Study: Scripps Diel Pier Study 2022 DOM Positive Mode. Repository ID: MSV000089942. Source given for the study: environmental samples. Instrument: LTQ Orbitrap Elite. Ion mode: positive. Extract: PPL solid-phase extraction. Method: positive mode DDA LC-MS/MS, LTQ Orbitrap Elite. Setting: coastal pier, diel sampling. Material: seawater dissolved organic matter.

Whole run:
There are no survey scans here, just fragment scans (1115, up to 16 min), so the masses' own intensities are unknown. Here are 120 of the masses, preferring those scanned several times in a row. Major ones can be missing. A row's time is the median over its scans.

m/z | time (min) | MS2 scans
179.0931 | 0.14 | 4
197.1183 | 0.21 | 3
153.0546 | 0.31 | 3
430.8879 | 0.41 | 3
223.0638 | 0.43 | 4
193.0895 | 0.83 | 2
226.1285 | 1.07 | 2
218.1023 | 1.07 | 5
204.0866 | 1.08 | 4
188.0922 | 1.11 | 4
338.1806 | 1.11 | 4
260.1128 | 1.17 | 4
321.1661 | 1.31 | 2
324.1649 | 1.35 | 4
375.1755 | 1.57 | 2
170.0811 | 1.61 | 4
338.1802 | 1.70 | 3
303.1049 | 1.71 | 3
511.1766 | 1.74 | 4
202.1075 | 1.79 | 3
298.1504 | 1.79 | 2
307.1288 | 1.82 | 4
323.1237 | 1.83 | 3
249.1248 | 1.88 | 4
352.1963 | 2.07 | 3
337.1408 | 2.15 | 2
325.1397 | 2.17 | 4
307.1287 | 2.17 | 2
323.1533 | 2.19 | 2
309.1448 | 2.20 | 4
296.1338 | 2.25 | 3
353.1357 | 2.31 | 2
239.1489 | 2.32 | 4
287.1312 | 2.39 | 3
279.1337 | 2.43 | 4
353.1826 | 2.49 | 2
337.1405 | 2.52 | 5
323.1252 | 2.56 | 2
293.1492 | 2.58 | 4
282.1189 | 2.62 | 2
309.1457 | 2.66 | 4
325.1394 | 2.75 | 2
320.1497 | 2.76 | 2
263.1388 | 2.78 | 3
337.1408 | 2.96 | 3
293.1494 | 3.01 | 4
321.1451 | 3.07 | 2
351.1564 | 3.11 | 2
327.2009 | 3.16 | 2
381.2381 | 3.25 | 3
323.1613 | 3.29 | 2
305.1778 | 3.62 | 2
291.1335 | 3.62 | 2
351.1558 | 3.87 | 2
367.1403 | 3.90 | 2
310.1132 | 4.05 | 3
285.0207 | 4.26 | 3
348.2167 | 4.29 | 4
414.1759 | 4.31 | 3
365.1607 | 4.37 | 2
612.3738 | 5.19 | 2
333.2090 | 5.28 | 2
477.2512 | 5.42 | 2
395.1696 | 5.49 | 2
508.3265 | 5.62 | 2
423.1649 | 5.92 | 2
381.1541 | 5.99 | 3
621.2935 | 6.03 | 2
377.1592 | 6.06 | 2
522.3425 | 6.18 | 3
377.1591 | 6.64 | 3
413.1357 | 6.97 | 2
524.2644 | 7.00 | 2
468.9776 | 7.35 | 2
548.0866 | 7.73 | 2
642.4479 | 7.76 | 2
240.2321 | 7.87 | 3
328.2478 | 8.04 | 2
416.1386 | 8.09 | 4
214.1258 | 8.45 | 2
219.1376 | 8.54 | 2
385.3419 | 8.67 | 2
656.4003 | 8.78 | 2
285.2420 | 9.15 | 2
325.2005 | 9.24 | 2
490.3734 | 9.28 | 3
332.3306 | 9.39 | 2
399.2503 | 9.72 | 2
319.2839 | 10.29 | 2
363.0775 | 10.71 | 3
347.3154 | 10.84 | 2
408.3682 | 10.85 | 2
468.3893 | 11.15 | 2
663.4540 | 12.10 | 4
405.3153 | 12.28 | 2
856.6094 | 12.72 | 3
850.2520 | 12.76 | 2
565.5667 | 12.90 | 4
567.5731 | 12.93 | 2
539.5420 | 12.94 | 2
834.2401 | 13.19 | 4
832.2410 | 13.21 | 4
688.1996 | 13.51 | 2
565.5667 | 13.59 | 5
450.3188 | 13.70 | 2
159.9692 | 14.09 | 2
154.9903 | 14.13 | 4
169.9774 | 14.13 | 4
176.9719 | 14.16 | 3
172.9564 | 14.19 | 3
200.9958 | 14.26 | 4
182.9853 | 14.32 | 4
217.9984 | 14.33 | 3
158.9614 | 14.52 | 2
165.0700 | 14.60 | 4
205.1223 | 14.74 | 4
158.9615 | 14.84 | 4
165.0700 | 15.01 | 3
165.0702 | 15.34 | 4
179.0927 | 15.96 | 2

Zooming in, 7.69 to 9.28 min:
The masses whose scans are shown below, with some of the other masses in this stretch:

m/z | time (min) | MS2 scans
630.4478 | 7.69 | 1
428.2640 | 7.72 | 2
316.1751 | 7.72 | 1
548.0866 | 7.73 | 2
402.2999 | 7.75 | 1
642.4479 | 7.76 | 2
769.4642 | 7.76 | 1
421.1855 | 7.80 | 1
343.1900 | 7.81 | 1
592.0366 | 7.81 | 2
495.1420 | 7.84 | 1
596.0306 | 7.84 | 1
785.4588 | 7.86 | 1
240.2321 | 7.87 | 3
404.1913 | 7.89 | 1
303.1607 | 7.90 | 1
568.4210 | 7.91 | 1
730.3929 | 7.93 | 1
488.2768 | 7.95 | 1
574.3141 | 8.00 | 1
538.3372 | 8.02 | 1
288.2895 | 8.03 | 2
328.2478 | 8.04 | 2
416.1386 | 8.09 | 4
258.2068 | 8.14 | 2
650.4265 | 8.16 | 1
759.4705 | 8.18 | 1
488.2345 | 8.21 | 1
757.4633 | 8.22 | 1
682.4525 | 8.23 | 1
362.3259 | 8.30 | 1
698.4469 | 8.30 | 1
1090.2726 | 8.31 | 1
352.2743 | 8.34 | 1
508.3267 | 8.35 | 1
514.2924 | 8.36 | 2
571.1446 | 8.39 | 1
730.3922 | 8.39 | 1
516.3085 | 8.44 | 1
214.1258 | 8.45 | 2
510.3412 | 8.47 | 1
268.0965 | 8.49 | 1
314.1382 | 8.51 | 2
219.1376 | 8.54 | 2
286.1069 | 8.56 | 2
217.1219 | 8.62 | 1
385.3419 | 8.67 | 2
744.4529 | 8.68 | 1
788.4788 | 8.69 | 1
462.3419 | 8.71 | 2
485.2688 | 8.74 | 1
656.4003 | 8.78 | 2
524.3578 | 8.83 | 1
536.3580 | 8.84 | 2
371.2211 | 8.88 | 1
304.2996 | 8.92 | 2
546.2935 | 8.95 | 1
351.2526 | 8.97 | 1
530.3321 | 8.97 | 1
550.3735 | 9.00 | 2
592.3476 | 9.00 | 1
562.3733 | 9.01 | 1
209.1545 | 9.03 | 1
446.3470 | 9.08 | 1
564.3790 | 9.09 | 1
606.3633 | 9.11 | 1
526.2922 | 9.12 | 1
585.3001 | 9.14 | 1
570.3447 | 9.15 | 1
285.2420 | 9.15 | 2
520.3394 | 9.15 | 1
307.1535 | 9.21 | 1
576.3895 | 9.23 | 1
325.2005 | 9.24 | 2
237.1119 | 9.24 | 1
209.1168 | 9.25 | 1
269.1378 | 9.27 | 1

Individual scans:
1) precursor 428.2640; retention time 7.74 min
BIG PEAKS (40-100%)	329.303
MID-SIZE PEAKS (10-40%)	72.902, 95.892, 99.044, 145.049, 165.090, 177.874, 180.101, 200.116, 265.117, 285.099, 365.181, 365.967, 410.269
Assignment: Ion formula probably C22H38NO7+. This scan alone may not settle the call.

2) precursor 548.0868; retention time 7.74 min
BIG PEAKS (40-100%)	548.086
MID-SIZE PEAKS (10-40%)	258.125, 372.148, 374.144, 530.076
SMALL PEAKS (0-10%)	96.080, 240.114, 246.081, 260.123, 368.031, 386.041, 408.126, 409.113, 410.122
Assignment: Mass differences fit H2O to 530.076. Fragments with one fitting formula: 96.080 C6H10N+.

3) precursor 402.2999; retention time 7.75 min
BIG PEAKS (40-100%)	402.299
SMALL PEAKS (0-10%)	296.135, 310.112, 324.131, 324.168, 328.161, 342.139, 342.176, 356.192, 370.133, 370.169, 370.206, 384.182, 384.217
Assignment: Not annotated.

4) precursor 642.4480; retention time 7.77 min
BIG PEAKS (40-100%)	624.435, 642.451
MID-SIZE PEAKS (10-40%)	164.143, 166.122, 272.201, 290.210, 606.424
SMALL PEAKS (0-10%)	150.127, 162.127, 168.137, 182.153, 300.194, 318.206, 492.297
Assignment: Mass differences fit H2O to 624.435, 2 H2O to 606.424. Fragments with one fitting formula: 168.137 C10H18NO+, 166.122 C10H16NO+, 164.143 C11H18N+, 162.127 C11H16N+, 150.127 C10H16N+.

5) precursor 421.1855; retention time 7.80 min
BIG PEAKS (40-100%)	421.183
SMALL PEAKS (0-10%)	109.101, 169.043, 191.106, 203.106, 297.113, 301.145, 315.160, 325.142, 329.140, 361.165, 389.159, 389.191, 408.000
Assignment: Ion formula probably C22H29O8+.

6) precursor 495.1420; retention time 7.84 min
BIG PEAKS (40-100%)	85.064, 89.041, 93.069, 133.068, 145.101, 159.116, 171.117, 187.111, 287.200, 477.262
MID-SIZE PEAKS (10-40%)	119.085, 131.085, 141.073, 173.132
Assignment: Fragments with one fitting formula: 173.132 C13H17+, 159.116 C12H15+, 145.101 C11H13+, 131.085 C10H11+, 119.085 C9H11+, 93.069 C7H9+, 85.064 C5H9O+.

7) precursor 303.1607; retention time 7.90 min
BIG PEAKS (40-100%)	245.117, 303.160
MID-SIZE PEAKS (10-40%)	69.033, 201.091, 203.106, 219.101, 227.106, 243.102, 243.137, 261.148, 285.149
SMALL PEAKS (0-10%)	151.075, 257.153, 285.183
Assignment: Mass differences fit H2O to 285.149. Fragments with one fitting formula: 69.033 C4H5O+.

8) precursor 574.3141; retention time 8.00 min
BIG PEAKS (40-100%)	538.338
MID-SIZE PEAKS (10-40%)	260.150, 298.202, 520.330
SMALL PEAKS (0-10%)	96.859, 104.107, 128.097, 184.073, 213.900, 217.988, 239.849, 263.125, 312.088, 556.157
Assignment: Fragments with one fitting formula: 104.107 C5H14NO+.

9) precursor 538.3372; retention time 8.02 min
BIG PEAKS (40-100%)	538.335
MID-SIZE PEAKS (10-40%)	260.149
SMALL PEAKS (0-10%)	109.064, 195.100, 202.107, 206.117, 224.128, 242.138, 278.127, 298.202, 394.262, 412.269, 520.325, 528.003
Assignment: Ion formula probably C29H48NO8+.
Fragment ions: 538.335: C29H48NO8+ precursor; 520.325: C29H46NO7+ (H2O lost); 412.269: C22H38NO6+; 260.149: C12H22NO5+; 242.138: C12H20NO4+; 224.128: C12H18NO3+; 206.117: C12H16NO2+; 202.107: C9H16NO4+; 109.064: C7H9O+
Structure candidates for C29H47NO8 [M+H]+, most likely first: Sabadine, CC(=O)OC1CCC2(C)C(CCC3C2CC2(O)C4CN5CC(C)CCC5C(C)(O)C4(O)C(O)CC32O)C1O 0.23; CC1OC(OC2CCC3(C)C(CCC4C3CCC3(C)C5CCC43OC(O)C5CC(=O)O)C2)C(O)C(N)C1O 0.04; not listed 0.73

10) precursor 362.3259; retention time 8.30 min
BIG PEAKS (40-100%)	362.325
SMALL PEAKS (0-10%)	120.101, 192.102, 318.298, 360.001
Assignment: Composition C20H44NO4+; not identified further.
Fragment ions: 362.325: C20H44NO4+ precursor; 120.101: C5H14NO2+

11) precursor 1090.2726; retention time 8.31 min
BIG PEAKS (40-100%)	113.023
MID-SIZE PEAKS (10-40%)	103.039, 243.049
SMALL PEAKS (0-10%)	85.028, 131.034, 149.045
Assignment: Fragments with one fitting formula: 113.023 C5H5O3+, 103.039 C4H7O3+, 85.028 C4H5O2+.

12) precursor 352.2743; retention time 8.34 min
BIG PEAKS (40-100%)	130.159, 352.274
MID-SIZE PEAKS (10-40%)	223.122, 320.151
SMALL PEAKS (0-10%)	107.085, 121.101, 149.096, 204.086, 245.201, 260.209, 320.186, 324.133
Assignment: Ranked ion formulas (unconfirmed): C23H34N3+, score 0.29. Fragments with one fitting formula: 149.096 C10H13O+, 130.159 C8H20N+.

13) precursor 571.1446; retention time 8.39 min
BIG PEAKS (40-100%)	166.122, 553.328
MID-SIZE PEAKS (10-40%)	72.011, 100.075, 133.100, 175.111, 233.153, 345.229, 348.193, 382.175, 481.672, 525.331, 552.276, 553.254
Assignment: Fragments with one fitting formula: 166.122 C10H16NO+, 100.075 C5H10NO+.

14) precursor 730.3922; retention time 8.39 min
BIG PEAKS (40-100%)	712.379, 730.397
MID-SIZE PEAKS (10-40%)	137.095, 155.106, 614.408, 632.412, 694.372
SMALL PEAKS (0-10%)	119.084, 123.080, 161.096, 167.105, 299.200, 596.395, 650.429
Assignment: Mass differences fit H2O to 712.379. Fragments with one fitting formula: 155.106 C9H15O2+, 137.095 C9H13O+, 123.080 C8H11O+.

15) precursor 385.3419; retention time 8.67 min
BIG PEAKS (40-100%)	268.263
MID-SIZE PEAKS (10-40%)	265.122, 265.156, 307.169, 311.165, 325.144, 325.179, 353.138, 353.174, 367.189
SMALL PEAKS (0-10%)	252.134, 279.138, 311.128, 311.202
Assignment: Ion C22H45N2O3+, likely [M+H]+ of C22H44N2O3; structure open.

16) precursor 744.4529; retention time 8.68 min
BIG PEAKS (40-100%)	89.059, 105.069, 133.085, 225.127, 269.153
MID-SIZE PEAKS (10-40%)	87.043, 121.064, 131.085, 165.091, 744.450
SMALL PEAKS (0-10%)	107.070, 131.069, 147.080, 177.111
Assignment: Ion C38H66NO13+, likely [M+NH4]+ of C38H62O13; structure open.
Fragment ions: 744.450: C38H66NO13+ precursor; 269.153: C18H21O2+; 225.127: C16H17O+; 177.111: C8H17O4+; 165.091: C10H13O2+; 147.080: C10H11O+; 133.085: C6H13O3+; 131.085: C10H11+; 131.069: C6H11O3+; 121.064: C8H9O+; 107.070: C4H11O3+; 105.069: C8H9+; 89.059: C4H9O2+; 87.043: C4H7O2+
Structure candidates for C38H62O13 [M+NH4]+, most likely first: CC(c1ccccc1)c1ccc(OCCOCCOCCOCCOCCOCCOCCOCCOCCOCCOCCOCCO)cc1 (in silico) 0.13; OCCOCCOCCOCCOCCOCCOCCOCCOCCOCCOCCOCCOc1ccc(CCc2ccccc2)cc1 (in silico) 0.04; not listed 0.83

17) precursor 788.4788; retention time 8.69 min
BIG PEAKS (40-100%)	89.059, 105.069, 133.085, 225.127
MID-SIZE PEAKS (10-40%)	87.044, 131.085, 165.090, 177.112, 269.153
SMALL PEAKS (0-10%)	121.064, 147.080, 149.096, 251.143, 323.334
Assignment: Ion C40H70NO14+, likely [M+NH4]+ of C40H66O14; structure open.
Fragment ions: 269.153: C18H21O2+; 225.127: C16H17O+; 177.112: C8H17O4+; 165.090: C10H13O2+; 147.080: C10H11O+; 133.085: C6H13O3+; 131.085: C10H11+; 121.064: C8H9O+; 105.069: C8H9+; 89.059: C4H9O2+; 87.044: C4H7O2+

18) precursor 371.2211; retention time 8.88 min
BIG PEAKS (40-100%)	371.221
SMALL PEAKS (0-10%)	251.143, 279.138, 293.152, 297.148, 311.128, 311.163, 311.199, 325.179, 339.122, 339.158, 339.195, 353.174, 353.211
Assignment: Ion formula probably C23H31O4+.
Fragment ions: 371.221: C23H31O4+ precursor; 353.211: C23H29O3+ (H2O lost); 339.195: C22H27O3+ (CH4O lost); 325.179: C21H25O3+ (C2H6O lost); 311.199: C21H27O2+ (C2H4O2 lost); 311.163: C20H23O3+ (C3H8O lost); 297.148: C19H21O3+ (C4H10O lost); 293.152: C20H21O2+; 251.143: C18H19O+

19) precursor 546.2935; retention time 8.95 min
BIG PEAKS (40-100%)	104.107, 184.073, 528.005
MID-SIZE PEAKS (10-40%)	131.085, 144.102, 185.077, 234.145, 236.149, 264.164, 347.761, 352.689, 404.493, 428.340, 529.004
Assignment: Fragments with one fitting formula: 131.085 C10H11+, 104.107 C5H14NO+. Often a marker: 104.107 (choline); isomers are possible.

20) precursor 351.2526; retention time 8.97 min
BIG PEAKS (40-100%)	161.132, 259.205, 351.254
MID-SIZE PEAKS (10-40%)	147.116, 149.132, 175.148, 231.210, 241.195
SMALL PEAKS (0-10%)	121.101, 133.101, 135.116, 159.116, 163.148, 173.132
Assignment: Probably MG 18:4, C21H34O4, as [M+H]+.
Fragment ions: 351.254: C21H35O4+ precursor; 259.205: C18H27O+ (C3H8O3 lost); 241.195: C18H25+; 231.210: C17H27+; 175.148: C13H19+; 173.132: C13H17+; 163.148: C12H19+; 161.132: C12H17+; 159.116: C12H15+; 149.132: C11H17+; 147.116: C11H15+; 135.116: C10H15+; 133.101: C10H13+; 121.101: C9H13+

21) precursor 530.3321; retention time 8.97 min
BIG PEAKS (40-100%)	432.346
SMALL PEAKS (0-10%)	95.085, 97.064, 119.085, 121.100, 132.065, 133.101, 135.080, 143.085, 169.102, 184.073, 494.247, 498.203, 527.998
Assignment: Fragments with one fitting formula: 132.065 C5H10NO3+, 119.085 C9H11+.

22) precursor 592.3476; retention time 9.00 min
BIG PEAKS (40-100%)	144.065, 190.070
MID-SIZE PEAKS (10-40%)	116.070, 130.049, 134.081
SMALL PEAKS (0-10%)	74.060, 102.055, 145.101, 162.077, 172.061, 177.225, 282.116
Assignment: Fragments with one fitting formula: 162.077 C7H8N5+, 144.065 C6H10NO3+, 134.081 C5H12NO3+, 130.049 C5H8NO3+, 116.070 C5H10NO2+, 102.055 C4H8NO2+, 74.060 C3H8NO+.

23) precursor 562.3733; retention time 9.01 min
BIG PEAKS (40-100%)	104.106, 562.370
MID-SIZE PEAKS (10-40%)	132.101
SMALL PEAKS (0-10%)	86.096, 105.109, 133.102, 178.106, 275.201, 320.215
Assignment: Tentatively LDGCC 22:6, CCC=CCC=CCC=CCC=CCC=CCC=CCCC(=O)OCC(O)COC(OCC[N+](C)(C)C)C(=O)[O-] or a related isomer (C32H51NO7, [M+H]+).
Fragment ions: 562.370: C32H52NO7+ precursor; 178.106: C7H16NO4+; 132.101: C6H14NO2+; 104.106: C5H14NO+; 86.096: C5H12N+

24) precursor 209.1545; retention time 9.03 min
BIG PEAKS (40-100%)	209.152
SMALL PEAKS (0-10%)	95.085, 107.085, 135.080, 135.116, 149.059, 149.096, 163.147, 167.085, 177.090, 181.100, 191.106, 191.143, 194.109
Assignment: Mass differences fit H2O to 191.143. Fragments with one fitting formula: 163.147 C12H19+, 149.096 C10H13O+, 135.116 C10H15+, 135.080 C9H11O+, 107.085 C8H11+, 95.085 C7H11+.

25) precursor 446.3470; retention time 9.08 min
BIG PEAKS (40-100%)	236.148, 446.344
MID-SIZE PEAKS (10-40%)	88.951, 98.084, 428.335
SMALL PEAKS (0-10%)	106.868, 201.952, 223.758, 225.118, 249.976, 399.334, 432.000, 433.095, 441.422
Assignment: Ion formula probably C24H48NO6+.

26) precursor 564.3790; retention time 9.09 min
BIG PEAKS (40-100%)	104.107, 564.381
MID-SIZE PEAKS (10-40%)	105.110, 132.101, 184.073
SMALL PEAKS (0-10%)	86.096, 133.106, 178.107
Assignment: Ranked ion formulas (unconfirmed): C34H50N3O4+, score 0.19. Fragments with one fitting formula: 132.101 C6H14NO2+, 104.107 C5H14NO+. Often a marker: 104.107 (choline); isomers are possible.

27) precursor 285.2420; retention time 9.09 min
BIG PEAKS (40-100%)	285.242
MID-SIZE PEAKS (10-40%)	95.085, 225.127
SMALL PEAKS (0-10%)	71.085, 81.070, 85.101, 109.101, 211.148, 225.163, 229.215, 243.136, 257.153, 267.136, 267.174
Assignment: Composition C17H33O3+; not identified further. This scan alone may not settle the call.

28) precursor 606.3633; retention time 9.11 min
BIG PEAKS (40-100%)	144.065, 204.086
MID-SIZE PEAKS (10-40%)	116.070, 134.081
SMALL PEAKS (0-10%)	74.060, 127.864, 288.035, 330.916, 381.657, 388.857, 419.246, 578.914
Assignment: Ranked ion formulas (unconfirmed): C33H52NO9+, score 0.68. Fragments with one fitting formula: 144.065 C6H10NO3+, 134.081 C5H12NO3+, 116.070 C5H10NO2+, 74.060 C3H8NO+.

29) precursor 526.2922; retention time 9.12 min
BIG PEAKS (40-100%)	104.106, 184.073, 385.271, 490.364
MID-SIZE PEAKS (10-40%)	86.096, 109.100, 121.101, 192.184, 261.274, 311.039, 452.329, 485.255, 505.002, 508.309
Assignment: Ion formula probably C27H45NO7P+.

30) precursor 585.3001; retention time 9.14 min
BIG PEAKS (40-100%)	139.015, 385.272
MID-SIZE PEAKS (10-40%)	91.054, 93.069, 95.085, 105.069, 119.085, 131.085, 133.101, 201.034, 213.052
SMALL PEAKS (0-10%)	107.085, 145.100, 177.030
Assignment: Fragments with one fitting formula: 145.100 C11H13+, 133.101 C10H13+, 131.085 C10H11+, 119.085 C9H11+, 107.085 C8H11+, 105.069 C8H9+, 95.085 C7H11+, 93.069 C7H9+, 91.054 C7H7+.

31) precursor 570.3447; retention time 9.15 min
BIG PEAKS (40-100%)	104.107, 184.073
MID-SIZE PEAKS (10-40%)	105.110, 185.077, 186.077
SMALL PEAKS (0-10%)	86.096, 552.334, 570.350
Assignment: Tentatively the lipid LPC 22:6 (C30H50NO7P, [M+H]+). What was isolated is the M+2 isotope of that ion.

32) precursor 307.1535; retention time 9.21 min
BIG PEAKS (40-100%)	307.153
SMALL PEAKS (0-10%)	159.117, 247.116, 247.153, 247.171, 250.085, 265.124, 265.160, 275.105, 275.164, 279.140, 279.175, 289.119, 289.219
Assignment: Ion formula probably C17H23O5+.

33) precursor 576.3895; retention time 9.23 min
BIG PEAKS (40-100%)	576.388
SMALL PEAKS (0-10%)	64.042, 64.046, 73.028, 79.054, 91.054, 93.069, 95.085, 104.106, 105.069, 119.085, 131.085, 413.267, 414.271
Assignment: Ion formula probably C33H54NO7+. This scan alone may not settle the call.
Fragment ions: 576.388: C33H54NO7+ precursor; 413.267: C26H37O4+; 131.085: C10H11+; 119.085: C9H11+; 105.069: C8H9+; 104.106: C5H14NO+; 95.085: C7H11+; 93.069: C7H9+; 91.054: C7H7+; 79.054: C6H7+; 73.028: C3H5O2+

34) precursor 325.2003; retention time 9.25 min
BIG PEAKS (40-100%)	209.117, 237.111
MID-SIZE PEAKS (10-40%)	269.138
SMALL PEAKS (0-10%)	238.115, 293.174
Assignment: Ion C18H29O5+, likely [M+H]+ of C18H28O5; structure open.
Fragment ions: 269.138: C14H21O5+ (C4H8 lost); 237.111: C13H17O4+ (C5H12O lost); 209.117: C12H17O3+

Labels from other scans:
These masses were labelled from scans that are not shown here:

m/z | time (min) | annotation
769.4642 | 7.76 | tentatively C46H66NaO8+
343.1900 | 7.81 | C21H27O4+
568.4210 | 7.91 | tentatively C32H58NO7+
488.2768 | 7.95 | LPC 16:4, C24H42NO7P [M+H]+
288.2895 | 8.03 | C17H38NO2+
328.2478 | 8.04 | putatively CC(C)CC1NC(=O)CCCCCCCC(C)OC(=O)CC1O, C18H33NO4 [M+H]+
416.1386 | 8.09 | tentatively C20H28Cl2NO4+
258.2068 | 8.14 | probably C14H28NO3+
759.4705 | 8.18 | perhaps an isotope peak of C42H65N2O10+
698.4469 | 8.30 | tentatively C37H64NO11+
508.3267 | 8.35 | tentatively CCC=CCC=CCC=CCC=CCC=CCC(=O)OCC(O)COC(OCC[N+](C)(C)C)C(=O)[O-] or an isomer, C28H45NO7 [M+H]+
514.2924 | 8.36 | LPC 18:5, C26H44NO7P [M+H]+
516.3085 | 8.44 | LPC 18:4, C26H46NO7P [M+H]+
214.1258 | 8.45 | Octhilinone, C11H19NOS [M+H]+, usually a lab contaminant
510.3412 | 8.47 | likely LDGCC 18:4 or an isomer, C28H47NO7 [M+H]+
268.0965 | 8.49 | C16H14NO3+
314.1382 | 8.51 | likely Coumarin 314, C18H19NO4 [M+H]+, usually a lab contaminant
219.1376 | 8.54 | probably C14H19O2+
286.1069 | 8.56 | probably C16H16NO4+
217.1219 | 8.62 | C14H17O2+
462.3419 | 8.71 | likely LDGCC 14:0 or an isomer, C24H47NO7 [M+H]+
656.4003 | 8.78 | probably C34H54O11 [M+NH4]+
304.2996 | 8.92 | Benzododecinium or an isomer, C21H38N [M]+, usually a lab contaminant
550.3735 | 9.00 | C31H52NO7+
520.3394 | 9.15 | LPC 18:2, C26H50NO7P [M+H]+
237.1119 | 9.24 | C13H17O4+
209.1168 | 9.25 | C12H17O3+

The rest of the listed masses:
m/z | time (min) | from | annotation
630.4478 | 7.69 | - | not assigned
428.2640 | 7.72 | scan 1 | tentatively C22H38NO7+
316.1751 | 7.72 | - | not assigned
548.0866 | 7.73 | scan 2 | not assigned
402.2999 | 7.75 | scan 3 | not assigned
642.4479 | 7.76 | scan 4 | not assigned
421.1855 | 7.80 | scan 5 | tentatively C22H29O8+
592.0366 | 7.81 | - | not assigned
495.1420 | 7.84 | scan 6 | not assigned
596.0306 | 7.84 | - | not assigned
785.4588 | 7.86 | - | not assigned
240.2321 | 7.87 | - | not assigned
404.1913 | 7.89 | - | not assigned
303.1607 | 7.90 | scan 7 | not assigned
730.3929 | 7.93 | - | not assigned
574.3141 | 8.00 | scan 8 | not assigned
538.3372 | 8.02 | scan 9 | tentatively C29H48NO8+
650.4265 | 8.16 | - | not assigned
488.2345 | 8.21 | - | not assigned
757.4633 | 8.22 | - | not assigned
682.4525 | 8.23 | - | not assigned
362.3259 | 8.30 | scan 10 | C20H44NO4+
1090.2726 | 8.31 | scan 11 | not assigned
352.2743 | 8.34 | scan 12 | not assigned
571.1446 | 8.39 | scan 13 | not assigned
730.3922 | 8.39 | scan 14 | not assigned
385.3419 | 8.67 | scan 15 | probably C22H44N2O3 [M+H]+
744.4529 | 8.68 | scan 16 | probably C38H62O13 [M+NH4]+
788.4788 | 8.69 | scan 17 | probably C40H66O14 [M+NH4]+
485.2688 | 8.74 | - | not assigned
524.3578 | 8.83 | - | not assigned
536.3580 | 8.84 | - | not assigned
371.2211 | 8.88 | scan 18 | tentatively C23H31O4+
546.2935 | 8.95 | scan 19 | not assigned
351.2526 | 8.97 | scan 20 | likely MG 18:4, C21H34O4 [M+H]+
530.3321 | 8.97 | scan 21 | not assigned
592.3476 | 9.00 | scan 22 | not assigned
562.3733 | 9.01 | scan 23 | tentatively LDGCC 22:6 or an isomer, C32H51NO7 [M+H]+
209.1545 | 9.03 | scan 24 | not assigned
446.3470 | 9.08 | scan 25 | tentatively C24H48NO6+
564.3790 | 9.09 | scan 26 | not assigned
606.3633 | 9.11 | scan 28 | not assigned
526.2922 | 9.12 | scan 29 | tentatively C27H45NO7P+
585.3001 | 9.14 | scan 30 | not assigned
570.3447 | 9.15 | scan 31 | perhaps an isotope peak of C30H51NO7P+
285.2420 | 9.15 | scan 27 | probably C17H33O3+
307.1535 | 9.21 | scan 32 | tentatively C17H23O5+
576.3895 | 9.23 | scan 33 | tentatively C33H54NO7+
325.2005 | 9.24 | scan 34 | probably C18H28O5 [M+H]+
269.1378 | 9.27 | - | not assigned